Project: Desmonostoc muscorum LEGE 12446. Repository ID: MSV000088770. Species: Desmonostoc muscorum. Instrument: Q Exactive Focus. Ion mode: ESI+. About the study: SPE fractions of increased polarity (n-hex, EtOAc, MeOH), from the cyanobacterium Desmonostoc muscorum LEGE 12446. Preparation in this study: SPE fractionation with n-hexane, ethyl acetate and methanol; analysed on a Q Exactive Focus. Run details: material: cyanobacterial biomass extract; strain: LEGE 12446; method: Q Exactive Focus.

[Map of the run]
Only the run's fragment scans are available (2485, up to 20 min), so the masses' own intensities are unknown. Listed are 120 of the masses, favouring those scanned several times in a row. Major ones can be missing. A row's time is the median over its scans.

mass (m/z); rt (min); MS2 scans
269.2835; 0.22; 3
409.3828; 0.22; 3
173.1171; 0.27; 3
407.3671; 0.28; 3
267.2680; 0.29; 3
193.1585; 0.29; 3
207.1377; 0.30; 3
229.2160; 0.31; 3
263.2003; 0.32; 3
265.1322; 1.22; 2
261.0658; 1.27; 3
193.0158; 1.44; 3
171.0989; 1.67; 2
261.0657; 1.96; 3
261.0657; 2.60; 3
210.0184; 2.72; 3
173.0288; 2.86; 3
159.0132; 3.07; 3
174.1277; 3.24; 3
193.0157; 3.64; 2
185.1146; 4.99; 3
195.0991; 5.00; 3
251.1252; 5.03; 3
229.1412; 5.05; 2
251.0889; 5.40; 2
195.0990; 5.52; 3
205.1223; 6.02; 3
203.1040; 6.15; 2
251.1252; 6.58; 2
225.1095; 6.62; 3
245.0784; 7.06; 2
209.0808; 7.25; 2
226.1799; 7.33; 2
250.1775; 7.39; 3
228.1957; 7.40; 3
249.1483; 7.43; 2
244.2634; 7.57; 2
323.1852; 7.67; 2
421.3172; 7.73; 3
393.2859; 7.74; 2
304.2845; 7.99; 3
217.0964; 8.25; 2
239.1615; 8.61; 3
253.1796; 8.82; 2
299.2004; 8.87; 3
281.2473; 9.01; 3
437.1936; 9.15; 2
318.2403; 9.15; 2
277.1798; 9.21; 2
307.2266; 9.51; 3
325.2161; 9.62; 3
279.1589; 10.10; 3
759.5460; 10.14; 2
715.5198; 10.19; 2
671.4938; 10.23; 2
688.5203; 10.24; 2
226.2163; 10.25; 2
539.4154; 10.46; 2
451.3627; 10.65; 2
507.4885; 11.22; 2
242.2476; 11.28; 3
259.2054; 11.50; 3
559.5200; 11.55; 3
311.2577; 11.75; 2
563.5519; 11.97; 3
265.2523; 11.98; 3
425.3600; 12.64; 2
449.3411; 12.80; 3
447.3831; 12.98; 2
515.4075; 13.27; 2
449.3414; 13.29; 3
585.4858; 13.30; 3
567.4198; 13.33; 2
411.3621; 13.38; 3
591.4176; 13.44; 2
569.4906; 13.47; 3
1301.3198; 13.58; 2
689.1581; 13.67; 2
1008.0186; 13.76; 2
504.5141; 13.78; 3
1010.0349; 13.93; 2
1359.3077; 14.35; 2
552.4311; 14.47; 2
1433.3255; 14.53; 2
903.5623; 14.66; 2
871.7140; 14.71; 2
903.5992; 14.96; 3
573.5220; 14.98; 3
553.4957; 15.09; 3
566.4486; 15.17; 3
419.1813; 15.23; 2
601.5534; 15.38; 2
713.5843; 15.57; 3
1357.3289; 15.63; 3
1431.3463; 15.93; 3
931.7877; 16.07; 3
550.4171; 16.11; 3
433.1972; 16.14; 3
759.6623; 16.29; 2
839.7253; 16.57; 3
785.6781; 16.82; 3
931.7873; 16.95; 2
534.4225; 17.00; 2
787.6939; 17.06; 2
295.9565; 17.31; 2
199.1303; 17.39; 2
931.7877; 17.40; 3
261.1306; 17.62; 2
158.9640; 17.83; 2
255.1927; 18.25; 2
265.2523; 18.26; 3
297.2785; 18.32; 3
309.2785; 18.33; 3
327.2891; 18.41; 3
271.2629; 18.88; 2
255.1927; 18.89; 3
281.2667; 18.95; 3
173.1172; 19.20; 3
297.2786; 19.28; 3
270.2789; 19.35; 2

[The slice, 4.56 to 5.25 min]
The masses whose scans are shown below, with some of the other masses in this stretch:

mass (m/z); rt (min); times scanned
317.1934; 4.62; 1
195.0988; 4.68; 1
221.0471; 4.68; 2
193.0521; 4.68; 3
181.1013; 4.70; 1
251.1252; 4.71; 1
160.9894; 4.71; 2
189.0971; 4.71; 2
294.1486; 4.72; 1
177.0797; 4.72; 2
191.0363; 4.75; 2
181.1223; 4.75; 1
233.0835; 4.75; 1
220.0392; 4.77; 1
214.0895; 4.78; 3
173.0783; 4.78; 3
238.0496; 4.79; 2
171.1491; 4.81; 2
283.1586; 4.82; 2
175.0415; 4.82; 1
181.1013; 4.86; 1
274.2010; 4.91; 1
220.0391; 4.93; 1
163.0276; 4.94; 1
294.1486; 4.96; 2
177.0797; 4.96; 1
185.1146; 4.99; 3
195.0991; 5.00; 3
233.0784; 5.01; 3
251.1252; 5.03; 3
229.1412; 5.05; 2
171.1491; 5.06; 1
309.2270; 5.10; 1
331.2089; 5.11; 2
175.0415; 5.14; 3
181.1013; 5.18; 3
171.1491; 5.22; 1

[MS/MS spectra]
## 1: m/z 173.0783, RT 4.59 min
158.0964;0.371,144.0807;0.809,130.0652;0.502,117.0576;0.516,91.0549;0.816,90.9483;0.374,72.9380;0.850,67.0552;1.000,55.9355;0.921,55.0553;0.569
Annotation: Ion formula probably C6H14NaO4+. Much of the strong signal is not assigned to this ion.

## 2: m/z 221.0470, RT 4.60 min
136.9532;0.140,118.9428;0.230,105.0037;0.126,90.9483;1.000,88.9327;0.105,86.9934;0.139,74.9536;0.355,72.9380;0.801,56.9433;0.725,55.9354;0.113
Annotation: Likely inorganic or metal-containing ion.

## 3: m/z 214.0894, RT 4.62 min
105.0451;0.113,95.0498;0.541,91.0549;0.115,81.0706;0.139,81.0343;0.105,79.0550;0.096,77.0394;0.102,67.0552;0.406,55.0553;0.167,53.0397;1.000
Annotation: Composition C10H16NO2S+; not identified further.
Fragment ions:
95.0498 C6H7O+
91.0549 C7H7+
81.0706 C6H9+
81.0343 C5H5O+
79.0550 C6H7+
77.0394 C6H5+
67.0552 C5H7+
55.0553 C4H7+
53.0397 C4H5+

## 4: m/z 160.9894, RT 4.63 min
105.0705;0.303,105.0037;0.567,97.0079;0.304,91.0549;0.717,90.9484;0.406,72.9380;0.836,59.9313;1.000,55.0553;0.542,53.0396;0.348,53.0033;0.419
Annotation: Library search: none. No formula scored well.

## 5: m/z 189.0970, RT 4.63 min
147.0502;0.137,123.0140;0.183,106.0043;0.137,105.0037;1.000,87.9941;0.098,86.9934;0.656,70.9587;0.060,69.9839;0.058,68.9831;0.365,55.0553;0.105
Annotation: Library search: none. No formula scored well. Precursor loses C3H6 to 147.0502.

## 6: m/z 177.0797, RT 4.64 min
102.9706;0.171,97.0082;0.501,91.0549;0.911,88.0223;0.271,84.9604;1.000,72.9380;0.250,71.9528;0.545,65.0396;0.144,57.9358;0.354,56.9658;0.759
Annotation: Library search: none. No formula scored well.

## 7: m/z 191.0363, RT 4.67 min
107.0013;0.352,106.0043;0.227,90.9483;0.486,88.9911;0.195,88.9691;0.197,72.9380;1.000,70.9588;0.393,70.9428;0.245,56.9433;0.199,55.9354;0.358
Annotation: Probably not a sample metabolite as such: iron adduct ion, FeC6H15O3+.

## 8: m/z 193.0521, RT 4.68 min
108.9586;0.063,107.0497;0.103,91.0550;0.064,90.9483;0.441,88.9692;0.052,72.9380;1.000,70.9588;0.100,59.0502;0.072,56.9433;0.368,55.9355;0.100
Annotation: Probably not a sample metabolite as such: iron adduct ion, FeC6H17O3+.

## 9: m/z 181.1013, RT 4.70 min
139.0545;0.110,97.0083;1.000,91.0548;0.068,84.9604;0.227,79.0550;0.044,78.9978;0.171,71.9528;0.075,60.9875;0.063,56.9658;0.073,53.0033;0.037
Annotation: Probably not a sample metabolite as such: calcium adduct ion, CaC8H17N2+.

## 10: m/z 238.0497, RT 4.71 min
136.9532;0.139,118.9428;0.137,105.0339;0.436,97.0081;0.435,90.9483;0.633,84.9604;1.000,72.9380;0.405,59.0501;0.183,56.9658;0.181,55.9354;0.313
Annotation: Likely inorganic or metal-containing ion.

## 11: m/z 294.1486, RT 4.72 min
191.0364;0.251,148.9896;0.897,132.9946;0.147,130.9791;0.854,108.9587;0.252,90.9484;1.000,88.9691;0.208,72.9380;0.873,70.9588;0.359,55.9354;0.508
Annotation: Probably not a sample metabolite as such: iron adduct ion, FeC13H29NONa+.

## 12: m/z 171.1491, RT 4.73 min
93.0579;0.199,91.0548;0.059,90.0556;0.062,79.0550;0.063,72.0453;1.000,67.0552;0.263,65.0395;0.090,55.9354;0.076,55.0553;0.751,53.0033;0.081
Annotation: Tentatively 3-Cyclohexyl-1,1-dimethylurea, CN(C)C(=O)NC1CCCCC1 (C9H18N2O, [M+H]+).
Fragment ions:
93.0579 C6H7N+•
91.0548 C7H7+
79.0550 C6H7+
72.0453 C3H6NO+
67.0552 C5H7+
65.0395 C5H5+
55.0553 C4H7+
53.0033 C3HO+
Ranked candidates for C9H18N2O [M+H]+:
0.55 3-Cyclohexyl-1,1-dimethylurea, CN(C)C(=O)NC1CCCCC1
0.45 other

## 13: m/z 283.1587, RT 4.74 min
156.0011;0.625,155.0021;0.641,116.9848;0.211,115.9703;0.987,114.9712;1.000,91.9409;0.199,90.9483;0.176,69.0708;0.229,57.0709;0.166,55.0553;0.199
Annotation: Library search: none. No formula scored well. Low-mass fragments fit 69.0708 C5H9+.

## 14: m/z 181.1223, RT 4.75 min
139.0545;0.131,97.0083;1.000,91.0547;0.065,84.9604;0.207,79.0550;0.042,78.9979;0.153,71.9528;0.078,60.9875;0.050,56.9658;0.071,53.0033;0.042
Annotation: Likely formula C11H16O2 ([M+H]+, ion C11H17O2+). Much of the strong signal is not assigned to this ion.

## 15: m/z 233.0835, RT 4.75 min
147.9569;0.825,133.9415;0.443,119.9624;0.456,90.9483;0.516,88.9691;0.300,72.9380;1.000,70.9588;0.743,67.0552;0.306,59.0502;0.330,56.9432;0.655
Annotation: Probably not a sample metabolite as such: iron adduct ion, FeC9H21O3+.

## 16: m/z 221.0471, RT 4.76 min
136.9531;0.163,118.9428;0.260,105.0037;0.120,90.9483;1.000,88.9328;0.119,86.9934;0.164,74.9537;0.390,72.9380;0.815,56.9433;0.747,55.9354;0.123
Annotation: Likely inorganic or metal-containing ion.

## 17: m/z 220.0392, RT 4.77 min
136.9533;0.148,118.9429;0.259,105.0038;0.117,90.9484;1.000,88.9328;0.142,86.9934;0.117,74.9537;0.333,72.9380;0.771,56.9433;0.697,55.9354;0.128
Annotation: Likely inorganic or metal-containing ion.

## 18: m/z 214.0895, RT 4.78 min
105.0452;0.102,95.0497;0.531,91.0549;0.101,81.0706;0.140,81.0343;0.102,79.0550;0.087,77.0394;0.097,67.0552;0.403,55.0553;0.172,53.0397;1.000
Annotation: Composition C10H16NO2S+; not identified further.
Fragment ions:
95.0497 C6H7O+
91.0549 C7H7+
81.0706 C6H9+
81.0343 C5H5O+
79.0550 C6H7+
77.0394 C6H5+
67.0552 C5H7+
55.0553 C4H7+
53.0397 C4H5+

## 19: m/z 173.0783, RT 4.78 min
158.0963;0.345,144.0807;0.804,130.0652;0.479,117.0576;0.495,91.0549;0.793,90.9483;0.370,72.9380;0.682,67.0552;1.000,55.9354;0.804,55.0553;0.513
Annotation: Ion formula probably C6H14NaO4+. Much of the strong signal is not assigned to this ion.

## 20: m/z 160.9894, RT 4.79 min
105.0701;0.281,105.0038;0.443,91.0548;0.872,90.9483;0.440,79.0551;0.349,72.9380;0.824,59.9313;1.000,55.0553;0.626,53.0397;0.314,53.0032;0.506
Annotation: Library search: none. No formula scored well.

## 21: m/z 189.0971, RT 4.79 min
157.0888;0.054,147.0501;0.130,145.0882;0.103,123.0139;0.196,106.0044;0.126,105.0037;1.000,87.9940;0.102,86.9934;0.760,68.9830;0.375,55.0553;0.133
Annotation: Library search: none. No formula scored well. Precursor loses C3H6 to 147.0501.

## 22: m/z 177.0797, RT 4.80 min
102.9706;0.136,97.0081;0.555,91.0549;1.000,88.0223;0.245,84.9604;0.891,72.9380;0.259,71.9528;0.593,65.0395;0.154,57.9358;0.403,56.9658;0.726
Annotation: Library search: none. No formula scored well.

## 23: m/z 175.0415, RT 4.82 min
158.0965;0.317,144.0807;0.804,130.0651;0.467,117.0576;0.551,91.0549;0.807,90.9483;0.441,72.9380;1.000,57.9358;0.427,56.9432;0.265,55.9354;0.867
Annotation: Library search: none. No formula scored well.

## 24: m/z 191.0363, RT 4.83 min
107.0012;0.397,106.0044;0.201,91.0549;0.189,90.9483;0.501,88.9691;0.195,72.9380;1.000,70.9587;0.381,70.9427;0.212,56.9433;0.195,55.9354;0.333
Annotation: Probably not a sample metabolite as such: iron adduct ion, FeC6H15O3+.

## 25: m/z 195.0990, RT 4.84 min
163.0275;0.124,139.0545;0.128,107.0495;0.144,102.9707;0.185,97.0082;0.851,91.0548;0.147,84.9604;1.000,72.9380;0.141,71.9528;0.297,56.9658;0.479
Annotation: Likely formula C9H16O3 ([M+Na]+, ion C9H16NaO3+). Much of the strong signal is not assigned to this ion.

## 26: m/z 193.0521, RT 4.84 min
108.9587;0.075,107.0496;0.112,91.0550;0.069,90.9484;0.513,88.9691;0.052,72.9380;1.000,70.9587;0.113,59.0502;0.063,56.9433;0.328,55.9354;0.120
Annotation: Probably not a sample metabolite as such: iron adduct ion, FeC6H17O3+.

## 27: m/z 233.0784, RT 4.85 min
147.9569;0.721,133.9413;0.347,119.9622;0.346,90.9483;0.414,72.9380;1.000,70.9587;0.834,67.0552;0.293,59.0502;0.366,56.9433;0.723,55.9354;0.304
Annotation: Likely formula C11H14O4 ([M+Na]+, ion C11H14NaO4+). Much of the strong signal is not assigned to this ion.

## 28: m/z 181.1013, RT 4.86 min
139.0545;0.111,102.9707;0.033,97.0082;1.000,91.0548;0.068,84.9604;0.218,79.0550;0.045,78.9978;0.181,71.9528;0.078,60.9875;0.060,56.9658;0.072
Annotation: Probably not a sample metabolite as such: calcium adduct ion, CaC8H17N2+.

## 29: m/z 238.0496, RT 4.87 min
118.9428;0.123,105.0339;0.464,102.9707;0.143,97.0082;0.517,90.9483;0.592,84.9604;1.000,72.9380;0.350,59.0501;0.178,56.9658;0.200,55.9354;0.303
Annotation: Likely inorganic or metal-containing ion.

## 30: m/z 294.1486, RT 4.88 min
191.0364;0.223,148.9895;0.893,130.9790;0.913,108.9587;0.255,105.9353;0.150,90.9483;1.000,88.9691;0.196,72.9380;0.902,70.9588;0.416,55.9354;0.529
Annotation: Probably not a sample metabolite as such: iron adduct ion, FeC13H29NONa+.

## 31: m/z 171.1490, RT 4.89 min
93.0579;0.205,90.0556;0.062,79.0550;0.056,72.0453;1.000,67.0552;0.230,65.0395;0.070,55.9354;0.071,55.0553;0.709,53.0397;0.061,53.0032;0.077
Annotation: Tentatively 3-Cyclohexyl-1,1-dimethylurea, CN(C)C(=O)NC1CCCCC1 (C9H18N2O, [M+H]+).
Fragment ions:
93.0579 C6H7N+•
79.0550 C6H7+
72.0453 C3H6NO+
67.0552 C5H7+
65.0395 C5H5+
55.0553 C4H7+
53.0397 C4H5+
53.0032 C3HO+
Ranked candidates for C9H18N2O [M+H]+:
0.55 3-Cyclohexyl-1,1-dimethylurea, CN(C)C(=O)NC1CCCCC1
0.45 other

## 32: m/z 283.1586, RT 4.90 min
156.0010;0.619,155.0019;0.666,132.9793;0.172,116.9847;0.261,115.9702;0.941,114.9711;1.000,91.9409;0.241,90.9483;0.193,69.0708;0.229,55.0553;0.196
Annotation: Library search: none. No formula scored well. Low-mass fragments fit 69.0708 C5H9+.

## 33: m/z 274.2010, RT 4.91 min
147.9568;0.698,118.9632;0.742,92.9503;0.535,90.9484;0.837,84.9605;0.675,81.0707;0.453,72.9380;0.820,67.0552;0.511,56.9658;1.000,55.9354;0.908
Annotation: Ion formula probably C14H28NO4+. Much of the strong signal is not assigned to this ion.

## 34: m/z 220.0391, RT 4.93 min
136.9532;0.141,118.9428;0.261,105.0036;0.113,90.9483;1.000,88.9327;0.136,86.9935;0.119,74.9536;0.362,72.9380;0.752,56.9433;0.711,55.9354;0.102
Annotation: Likely inorganic or metal-containing ion.

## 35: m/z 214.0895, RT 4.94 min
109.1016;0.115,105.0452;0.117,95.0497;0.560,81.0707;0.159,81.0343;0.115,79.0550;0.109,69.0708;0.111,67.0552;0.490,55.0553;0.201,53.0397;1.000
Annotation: Composition C10H16NO2S+; not identified further.
Fragment ions:
109.1016 C8H13+
95.0497 C6H7O+
81.0707 C6H9+
81.0343 C5H5O+
79.0550 C6H7+
69.0708 C5H9+
67.0552 C5H7+
55.0553 C4H7+
53.0397 C4H5+

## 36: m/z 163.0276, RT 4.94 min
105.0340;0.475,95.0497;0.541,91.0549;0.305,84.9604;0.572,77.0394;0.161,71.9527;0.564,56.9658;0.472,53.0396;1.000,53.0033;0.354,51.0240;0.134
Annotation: Probably not a sample metabolite as such: calcium adduct ion, CaC5H10NONa+.

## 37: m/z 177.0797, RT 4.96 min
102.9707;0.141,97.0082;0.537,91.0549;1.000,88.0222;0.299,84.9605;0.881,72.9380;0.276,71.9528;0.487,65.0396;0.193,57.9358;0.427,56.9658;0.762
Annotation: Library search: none. No formula scored well.

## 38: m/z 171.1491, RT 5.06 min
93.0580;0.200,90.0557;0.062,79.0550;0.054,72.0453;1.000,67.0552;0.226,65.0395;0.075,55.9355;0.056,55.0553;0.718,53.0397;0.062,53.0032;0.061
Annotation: Likely formula C9H18N2O ([M+H]+, ion C9H19N2O+).
Fragment ions:
93.0580 C6H7N+•
79.0550 C6H7+
72.0453 C3H6NO+
67.0552 C5H7+
65.0395 C5H5+
55.0553 C4H7+
53.0397 C4H5+
53.0032 C3HO+
Ranked candidates for C9H18N2O [M+H]+:
0.39 3-Cyclohexyl-1,1-dimethylurea, CN(C)C(=O)NC1CCCCC1
0.61 other

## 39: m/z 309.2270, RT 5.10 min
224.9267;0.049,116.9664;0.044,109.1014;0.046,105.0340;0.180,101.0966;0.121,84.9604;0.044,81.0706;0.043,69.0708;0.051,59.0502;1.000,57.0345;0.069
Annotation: Likely formula C15H32O6 ([M+H]+, ion C15H33O6+).
Fragment ions:
109.1014 C8H13+
105.0340 C7H5O+
101.0966 C6H13O+
81.0706 C6H9+
69.0708 C5H9+
59.0502 C3H7O+
57.0345 C3H5O+

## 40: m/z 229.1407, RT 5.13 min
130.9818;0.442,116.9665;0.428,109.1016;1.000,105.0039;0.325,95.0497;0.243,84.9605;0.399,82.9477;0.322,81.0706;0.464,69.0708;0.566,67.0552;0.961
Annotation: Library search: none. No formula scored well.

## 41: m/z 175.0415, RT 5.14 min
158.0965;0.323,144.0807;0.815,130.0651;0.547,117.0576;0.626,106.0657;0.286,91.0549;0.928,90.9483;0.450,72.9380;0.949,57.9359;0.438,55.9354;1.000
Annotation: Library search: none. No formula scored well.

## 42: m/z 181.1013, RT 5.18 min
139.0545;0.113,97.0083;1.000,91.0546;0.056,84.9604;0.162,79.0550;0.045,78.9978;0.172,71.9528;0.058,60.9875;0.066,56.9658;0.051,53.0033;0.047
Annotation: Probably not a sample metabolite as such: calcium adduct ion, CaC8H17N2+.

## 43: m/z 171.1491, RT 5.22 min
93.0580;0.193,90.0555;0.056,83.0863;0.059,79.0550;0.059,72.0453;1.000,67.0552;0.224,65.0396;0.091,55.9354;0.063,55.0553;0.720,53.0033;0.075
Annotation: Likely formula C9H18N2O ([M+H]+, ion C9H19N2O+).
Fragment ions:
93.0580 C6H7N+•
83.0863 C6H11+
79.0550 C6H7+
72.0453 C3H6NO+
67.0552 C5H7+
65.0396 C5H5+
55.0553 C4H7+
53.0033 C3HO+
Ranked candidates for C9H18N2O [M+H]+:
0.48 3-Cyclohexyl-1,1-dimethylurea, CN(C)C(=O)NC1CCCCC1
0.52 other

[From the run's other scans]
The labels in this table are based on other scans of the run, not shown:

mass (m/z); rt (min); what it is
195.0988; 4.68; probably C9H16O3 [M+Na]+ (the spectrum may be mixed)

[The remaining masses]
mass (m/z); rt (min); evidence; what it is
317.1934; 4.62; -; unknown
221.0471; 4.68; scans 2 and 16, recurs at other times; probably an inorganic or metal-containing ion (perhaps background, or a peak's tail)
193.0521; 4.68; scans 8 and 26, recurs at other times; probably an iron adduct ion (perhaps background, or a peak's tail)
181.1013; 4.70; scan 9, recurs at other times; probably a calcium adduct ion (perhaps background, or a peak's tail)
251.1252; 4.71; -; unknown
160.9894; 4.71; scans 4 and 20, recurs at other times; unknown (perhaps background, or a peak's tail)
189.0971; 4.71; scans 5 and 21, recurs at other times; unknown (perhaps background, or a peak's tail)
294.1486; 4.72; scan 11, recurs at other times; probably an iron adduct ion (perhaps background, or a peak's tail)
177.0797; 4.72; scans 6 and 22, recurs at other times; unknown (perhaps background, or a peak's tail)
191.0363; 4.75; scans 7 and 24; probably an iron adduct ion
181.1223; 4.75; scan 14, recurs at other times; probably C11H16O2 [M+H]+ (the spectrum may be mixed) (perhaps background, or a peak's tail)
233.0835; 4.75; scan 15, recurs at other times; probably an iron adduct ion (perhaps background, or a peak's tail)
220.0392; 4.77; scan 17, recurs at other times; probably an inorganic or metal-containing ion (perhaps background, or a peak's tail)
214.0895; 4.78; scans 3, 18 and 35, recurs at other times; C10H16NO2S+ (perhaps background, or a peak's tail)
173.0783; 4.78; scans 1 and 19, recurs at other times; tentatively C6H14NaO4+ (the spectrum may be mixed) (perhaps background, or a peak's tail)
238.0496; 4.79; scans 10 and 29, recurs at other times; probably an inorganic or metal-containing ion (perhaps background, or a peak's tail)
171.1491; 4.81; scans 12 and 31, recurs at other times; tentatively 3-Cyclohexyl-1,1-dimethylurea, C9H18N2O [M+H]+ (perhaps background, or a peak's tail)
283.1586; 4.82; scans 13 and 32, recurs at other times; unknown (perhaps background, or a peak's tail)
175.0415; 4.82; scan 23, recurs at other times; unknown (perhaps background, or a peak's tail)
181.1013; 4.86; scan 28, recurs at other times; probably a calcium adduct ion (perhaps background, or a peak's tail)
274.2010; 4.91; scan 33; tentatively C14H28NO4+ (the spectrum may be mixed)
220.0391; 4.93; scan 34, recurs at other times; probably an inorganic or metal-containing ion (perhaps background, or a peak's tail)
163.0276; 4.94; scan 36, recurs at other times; probably a calcium adduct ion (perhaps background, or a peak's tail)
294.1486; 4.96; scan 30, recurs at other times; probably an iron adduct ion (perhaps background, or a peak's tail)
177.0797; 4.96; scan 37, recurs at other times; unknown (perhaps background, or a peak's tail)
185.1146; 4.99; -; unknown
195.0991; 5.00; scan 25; probably C9H16O3 [M+Na]+ (the spectrum may be mixed)
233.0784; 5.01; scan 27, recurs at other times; probably C11H14O4 [M+Na]+ (the spectrum may be mixed) (perhaps background, or a peak's tail)
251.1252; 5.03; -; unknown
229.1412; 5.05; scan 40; unknown
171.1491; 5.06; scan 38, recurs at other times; probably C9H18N2O [M+H]+ (perhaps background, or a peak's tail)
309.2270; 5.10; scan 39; probably C15H32O6 [M+H]+
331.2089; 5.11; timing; probably [M+Na]+ of the molecule that gives 309.2270 (C15H32O6)
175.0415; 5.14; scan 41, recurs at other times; unknown (perhaps background, or a peak's tail)
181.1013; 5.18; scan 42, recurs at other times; probably a calcium adduct ion (perhaps background, or a peak's tail)
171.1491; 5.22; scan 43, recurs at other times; probably C9H18N2O [M+H]+ (perhaps background, or a peak's tail)

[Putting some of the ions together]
- At 5.10 min, 2 masses probably come from one molecule, C15H32O6: 309.2270 [M+H]+ and 331.2089 [M+Na]+.